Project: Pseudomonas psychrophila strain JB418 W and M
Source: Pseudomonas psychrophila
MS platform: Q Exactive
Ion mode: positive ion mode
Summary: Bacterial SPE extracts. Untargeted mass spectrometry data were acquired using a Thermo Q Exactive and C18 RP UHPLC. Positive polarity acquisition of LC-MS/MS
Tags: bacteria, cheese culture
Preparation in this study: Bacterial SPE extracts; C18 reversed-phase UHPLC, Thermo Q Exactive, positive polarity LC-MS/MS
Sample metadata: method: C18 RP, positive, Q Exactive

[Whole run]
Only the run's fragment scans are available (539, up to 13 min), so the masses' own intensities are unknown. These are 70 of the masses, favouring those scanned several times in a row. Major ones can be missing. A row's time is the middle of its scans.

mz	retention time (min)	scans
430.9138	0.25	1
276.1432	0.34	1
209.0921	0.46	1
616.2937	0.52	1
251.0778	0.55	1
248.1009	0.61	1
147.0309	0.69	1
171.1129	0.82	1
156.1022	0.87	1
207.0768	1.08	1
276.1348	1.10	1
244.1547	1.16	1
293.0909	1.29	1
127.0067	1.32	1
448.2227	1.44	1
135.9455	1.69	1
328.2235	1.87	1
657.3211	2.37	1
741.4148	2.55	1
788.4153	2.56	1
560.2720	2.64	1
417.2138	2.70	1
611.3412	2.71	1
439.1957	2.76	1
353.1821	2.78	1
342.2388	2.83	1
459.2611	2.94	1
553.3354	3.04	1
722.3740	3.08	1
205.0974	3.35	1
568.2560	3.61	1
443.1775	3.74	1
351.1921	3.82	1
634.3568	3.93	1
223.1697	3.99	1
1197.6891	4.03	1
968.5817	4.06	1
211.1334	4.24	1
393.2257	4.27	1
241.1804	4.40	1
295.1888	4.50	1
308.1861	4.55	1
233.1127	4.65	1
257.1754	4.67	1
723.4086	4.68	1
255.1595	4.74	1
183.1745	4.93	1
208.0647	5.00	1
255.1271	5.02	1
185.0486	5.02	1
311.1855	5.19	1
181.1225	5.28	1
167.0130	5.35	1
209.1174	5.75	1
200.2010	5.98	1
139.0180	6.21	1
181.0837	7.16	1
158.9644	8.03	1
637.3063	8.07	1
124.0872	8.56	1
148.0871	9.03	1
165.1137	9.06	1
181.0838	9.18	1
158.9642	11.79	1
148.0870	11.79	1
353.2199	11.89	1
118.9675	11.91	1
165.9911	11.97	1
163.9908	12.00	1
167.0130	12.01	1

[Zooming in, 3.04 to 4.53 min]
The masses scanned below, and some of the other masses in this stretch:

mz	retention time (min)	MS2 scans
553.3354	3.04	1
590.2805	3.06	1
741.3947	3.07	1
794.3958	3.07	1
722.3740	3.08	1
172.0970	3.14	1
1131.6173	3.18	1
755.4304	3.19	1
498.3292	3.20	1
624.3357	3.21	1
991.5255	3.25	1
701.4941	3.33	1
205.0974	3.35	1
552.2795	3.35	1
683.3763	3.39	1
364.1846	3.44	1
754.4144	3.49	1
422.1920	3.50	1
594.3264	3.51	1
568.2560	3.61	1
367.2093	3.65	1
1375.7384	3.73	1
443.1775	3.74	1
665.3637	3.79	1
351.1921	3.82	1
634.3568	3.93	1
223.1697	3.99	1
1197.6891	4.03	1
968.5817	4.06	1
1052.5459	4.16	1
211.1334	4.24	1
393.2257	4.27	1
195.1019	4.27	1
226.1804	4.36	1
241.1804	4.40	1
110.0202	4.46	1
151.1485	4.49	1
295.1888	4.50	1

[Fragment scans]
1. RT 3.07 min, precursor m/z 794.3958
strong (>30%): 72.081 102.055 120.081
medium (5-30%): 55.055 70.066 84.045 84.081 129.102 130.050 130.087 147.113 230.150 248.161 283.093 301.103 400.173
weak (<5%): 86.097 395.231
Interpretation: Ion formula C36H56N7O13+; adduct and structure open. Class: Carboxylic acids and derivatives.
Peak assignments: 55.055 C4H7+; 70.066 C4H8N+; 72.081 C4H10N+; 84.045 C4H6NO+; 84.081 C5H10N+; 86.097 C5H12N+; 102.055 C4H8NO2+; 120.081 C8H10N+; 129.102 C6H13N2O+; 130.050 C5H8NO3+; 130.087 C6H12NO2+; 147.113 C6H15N2O2+; 230.150 C10H20N3O3+; 248.161 C10H22N3O4+; 283.093 C12H15N2O6+; 301.103 C12H17N2O7+

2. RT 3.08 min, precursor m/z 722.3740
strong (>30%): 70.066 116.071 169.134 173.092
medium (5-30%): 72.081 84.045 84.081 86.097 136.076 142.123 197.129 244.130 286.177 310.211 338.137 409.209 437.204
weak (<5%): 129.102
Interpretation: C33H52N7O11+; most likely C33H51N7O11 as [M+H]+. No structure assigned. Class: Polypeptides.
Peak assignments: 70.066 C4H8N+; 72.081 C4H10N+; 84.045 C4H6NO+; 84.081 C5H10N+; 86.097 C5H12N+; 116.071 C5H10NO2+; 129.102 C6H13N2O+; 136.076 C8H10NO+; 142.123 C8H16NO+; 169.134 C9H17N2O+; 173.092 C7H13N2O3+; 197.129 C10H17N2O2+; 338.137 C16H16N7O2+; 409.209 C19H29N4O6+; 437.204 C20H29N4O7+

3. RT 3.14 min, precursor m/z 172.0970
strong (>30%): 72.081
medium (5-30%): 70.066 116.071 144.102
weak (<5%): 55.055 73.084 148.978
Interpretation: Ion formula C8H14NO3+; adduct and structure open.
Peak assignments: 55.055 C4H7+; 70.066 C4H8N+; 72.081 C4H10N+; 116.071 C5H10NO2+ loss of C3H4O; 144.102 C7H14NO2+ loss of CO

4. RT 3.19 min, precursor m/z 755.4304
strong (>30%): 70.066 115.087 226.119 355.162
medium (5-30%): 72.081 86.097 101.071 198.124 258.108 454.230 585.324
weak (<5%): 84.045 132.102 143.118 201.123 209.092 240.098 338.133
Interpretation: C34H59N8O11+; most likely C34H58N8O11 as [M+H]+. No structure assigned.
Peak assignments: 70.066 C4H8N+; 72.081 C4H10N+; 84.045 C4H6NO+; 86.097 C5H12N+; 101.071 C4H9N2O+; 115.087 C5H11N2O+; 132.102 C6H14NO2+; 143.118 C7H15N2O+; 198.124 C9H16N3O2+; 226.119 C10H16N3O3+; 258.108 C10H16N3O5+; 355.162 C15H23N4O6+; 585.324 C26H45N6O9+

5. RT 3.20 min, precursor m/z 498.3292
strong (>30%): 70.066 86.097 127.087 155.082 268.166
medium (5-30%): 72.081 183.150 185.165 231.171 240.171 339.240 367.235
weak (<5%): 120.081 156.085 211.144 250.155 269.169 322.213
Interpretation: C24H44N5O6+; most likely C24H43N5O6 as [M+H]+. No structure assigned. Class: Polypeptides.
Peak assignments: 70.066 C4H8N+; 72.081 C4H10N+; 86.097 C5H12N+; 127.087 C6H11N2O+; 155.082 C7H11N2O2+; 183.150 C10H19N2O+; 185.165 C10H21N2O+; 231.171 C11H23N2O3+; 240.171 C12H22N3O2+; 268.166 C13H22N3O3+; 322.213 C17H28N3O3+; 339.240 C17H31N4O3+; 367.235 C18H31N4O4+

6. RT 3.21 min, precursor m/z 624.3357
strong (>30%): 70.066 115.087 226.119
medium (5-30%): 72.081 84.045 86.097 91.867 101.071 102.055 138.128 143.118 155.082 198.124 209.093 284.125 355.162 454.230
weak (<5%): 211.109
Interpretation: C28H46N7O9+; most likely C28H45N7O9 as [M+H]+. No structure assigned. Class: Carboxylic acids and derivatives.
Peak assignments: 70.066 C4H8N+; 72.081 C4H10N+; 84.045 C4H6NO+; 86.097 C5H12N+; 101.071 C4H9N2O+; 102.055 C4H8NO2+; 115.087 C5H11N2O+; 138.128 C9H16N+; 143.118 C7H15N2O+; 155.082 C7H11N2O2+; 198.124 C9H16N3O2+; 209.093 C10H13N2O3+; 211.109 C10H15N2O3+; 226.119 C10H16N3O3+; 355.162 C15H23N4O6+; 454.230 C20H32N5O7+
Chance of each structure for C28H45N7O9 [M+H]+: CCC(C)C1NC(=O)CNC(=O)C(C(C)C)NC(=O)C(CCC(=O)O)NC(=O)C(CCC(N)=O)NC(=O)C2CCCN2C1=O (in silico): 12%; something else: 88%

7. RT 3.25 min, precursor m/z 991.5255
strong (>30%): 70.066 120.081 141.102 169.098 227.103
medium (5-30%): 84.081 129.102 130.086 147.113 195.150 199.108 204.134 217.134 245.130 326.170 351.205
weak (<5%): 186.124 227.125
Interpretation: Ion formula C49H71N10O12+; adduct and structure open.
Peak assignments: 70.066 C4H8N+; 84.081 C5H10N+; 120.081 C8H10N+; 129.102 C6H13N2O+; 130.086 C6H12NO2+; 141.102 C7H13N2O+; 147.113 C6H15N2O2+; 169.098 C8H13N2O2+; 186.124 C8H16N3O2+; 195.150 C11H19N2O+; 199.108 C9H15N2O3+; 204.134 C8H18N3O3+; 217.134 C13H17N2O+; 227.103 C10H15N2O4+; 227.125 C8H15N6O2+; 351.205 C18H23N8+

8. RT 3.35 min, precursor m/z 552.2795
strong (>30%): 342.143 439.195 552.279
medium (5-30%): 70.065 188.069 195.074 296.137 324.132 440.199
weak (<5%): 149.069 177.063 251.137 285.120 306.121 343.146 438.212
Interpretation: C27H39N5NaO6+; most likely C27H39N5O6 as [M+Na]+. No structure assigned. Class: Polypeptides.
Peak assignments: 70.065 C4H8N+; 188.069 C9H11NNaO2+; 195.074 C7H12N2NaO3+; 296.137 C15H19N3NaO2+; 324.132 C16H19N3NaO3+; 342.143 C16H21N3NaO4+; 438.212 C21H29N5NaO4+; 439.195 C21H28N4NaO5+; 552.279 precursor
Chance of each structure for C27H39N5O6 [M+Na]+: CCC(C)C(NC(=O)C1CCCN1C(=O)C(Cc1ccccc1)NC(=O)C1CCCN1C(=O)CN)C(=O)O: 48%; CC(C)CC(NC(=O)C1CCCN1C(=O)C(Cc1ccccc1)NC(=O)C1CCCN1C(=O)CN)C(=O)O: 11%; something else: 41%

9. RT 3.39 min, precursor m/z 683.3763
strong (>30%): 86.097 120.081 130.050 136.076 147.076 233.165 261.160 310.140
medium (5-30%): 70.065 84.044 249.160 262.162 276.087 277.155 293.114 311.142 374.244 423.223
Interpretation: C35H51N6O8+; most likely C35H50N6O8 as [M+H]+. No structure assigned.
Peak assignments: 70.065 C4H8N+; 84.044 C4H6NO+; 86.097 C5H12N+; 120.081 C8H10N+; 130.050 C5H8NO3+; 136.076 C8H10NO+; 147.076 C5H11N2O3+; 233.165 C14H21N2O+; 249.160 C14H21N2O2+; 261.160 C15H21N2O2+; 276.087 C14H14NO5+; 277.155 C15H21N2O3+; 310.140 C14H20N3O5+; 374.244 C21H32N3O3+

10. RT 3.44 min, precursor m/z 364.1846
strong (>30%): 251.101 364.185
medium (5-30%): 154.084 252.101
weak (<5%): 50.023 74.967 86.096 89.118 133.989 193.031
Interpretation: C16H27N3NaO5+; most likely C16H27N3O5 as [M+Na]+. No structure assigned.
Peak assignments: 86.096 C5H12N+; 154.084 C6H13NNaO2+; 251.101 C10H16N2NaO4+; 364.185 precursor

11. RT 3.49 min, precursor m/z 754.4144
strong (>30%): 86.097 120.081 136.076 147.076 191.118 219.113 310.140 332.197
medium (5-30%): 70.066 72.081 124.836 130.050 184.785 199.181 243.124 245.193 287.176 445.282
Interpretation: C38H56N7O9+; most likely C38H55N7O9 as [M+H]+. No structure assigned.
Peak assignments: 70.066 C4H8N+; 72.081 C4H10N+; 86.097 C5H12N+; 120.081 C8H10N+; 130.050 C5H8NO3+; 136.076 C8H10NO+; 147.076 C5H11N2O3+; 191.118 C11H15N2O+; 199.181 C11H23N2O+; 219.113 C12H15N2O2+; 243.124 C13H15N4O+; 287.176 C17H23N2O2+; 310.140 C14H20N3O5+; 332.197 C18H26N3O3+

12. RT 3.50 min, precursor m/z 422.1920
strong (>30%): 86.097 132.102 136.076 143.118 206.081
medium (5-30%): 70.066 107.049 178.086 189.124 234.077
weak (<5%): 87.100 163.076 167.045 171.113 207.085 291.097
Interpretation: C20H28N3O7+; most likely C20H27N3O7 as [M+H]+. No structure assigned.
Peak assignments: 70.066 C4H8N+; 86.097 C5H12N+; 107.049 C7H7O+; 132.102 C6H14NO2+; 136.076 C8H10NO+; 143.118 C7H15N2O+; 163.076 C10H11O2+; 167.045 C7H7N2O3+; 178.086 C10H12NO2+; 189.124 C8H17N2O3+; 206.081 C11H12NO3+; 234.077 C12H12NO4+

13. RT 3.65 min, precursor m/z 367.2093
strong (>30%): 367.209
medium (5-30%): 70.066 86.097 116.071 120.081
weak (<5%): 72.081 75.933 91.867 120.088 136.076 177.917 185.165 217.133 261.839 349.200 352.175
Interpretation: Neutral losses: H2O to 349.200. Small ions: 136.076 C8H10NO+, 120.081 C8H10N+, 116.071 C5H10NO2+, 86.097 C5H12N+, 72.081 C4H10N+, 70.066 C4H8N+.

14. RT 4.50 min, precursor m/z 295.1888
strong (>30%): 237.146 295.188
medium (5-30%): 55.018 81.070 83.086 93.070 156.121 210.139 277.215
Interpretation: Small ions: 93.070 C7H9+, 83.086 C6H11+, 81.070 C6H9+.

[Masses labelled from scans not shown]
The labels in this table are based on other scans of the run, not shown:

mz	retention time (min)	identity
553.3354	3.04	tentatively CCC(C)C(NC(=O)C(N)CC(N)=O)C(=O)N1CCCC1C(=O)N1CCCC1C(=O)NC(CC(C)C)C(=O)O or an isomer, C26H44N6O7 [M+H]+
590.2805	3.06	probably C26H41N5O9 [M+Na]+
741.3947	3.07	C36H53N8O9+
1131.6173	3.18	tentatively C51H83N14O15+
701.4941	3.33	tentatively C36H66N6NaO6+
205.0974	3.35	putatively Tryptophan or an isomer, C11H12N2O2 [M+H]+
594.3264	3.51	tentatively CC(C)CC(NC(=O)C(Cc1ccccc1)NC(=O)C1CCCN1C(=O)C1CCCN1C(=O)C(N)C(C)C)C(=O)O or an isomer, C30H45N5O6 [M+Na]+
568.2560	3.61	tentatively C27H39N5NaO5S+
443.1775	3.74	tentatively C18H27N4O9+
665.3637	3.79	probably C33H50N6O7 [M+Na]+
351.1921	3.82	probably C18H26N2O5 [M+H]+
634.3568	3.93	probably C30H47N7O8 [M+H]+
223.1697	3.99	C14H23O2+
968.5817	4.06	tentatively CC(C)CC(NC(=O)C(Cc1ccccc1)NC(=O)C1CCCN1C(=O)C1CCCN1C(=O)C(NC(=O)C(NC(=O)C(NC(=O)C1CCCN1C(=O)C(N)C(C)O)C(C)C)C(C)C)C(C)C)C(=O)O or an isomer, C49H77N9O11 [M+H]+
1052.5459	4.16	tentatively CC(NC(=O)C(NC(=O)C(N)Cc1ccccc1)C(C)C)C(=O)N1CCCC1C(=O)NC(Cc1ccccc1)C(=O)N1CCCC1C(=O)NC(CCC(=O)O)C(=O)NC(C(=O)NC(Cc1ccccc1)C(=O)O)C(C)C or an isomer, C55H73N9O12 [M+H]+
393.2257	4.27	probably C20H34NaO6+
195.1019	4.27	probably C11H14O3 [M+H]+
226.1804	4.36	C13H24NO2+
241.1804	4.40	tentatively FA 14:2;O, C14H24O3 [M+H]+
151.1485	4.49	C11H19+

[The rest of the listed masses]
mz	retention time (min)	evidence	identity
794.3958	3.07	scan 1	C36H56N7O13+
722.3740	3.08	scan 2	probably C33H51N7O11 [M+H]+
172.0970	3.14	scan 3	C8H14NO3+
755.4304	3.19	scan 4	probably C34H58N8O11 [M+H]+
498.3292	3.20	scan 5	probably C24H43N5O6 [M+H]+
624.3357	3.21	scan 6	probably C28H45N7O9 [M+H]+
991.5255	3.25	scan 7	C49H71N10O12+
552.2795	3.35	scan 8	probably C27H39N5O6 [M+Na]+
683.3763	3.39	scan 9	probably C35H50N6O8 [M+H]+
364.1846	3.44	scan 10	probably C16H27N3O5 [M+Na]+
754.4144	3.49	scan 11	probably C38H55N7O9 [M+H]+
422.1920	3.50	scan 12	probably C20H27N3O7 [M+H]+
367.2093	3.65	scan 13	unknown
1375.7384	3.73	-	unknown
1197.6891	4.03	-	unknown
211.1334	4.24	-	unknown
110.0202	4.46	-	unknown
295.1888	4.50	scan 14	unknown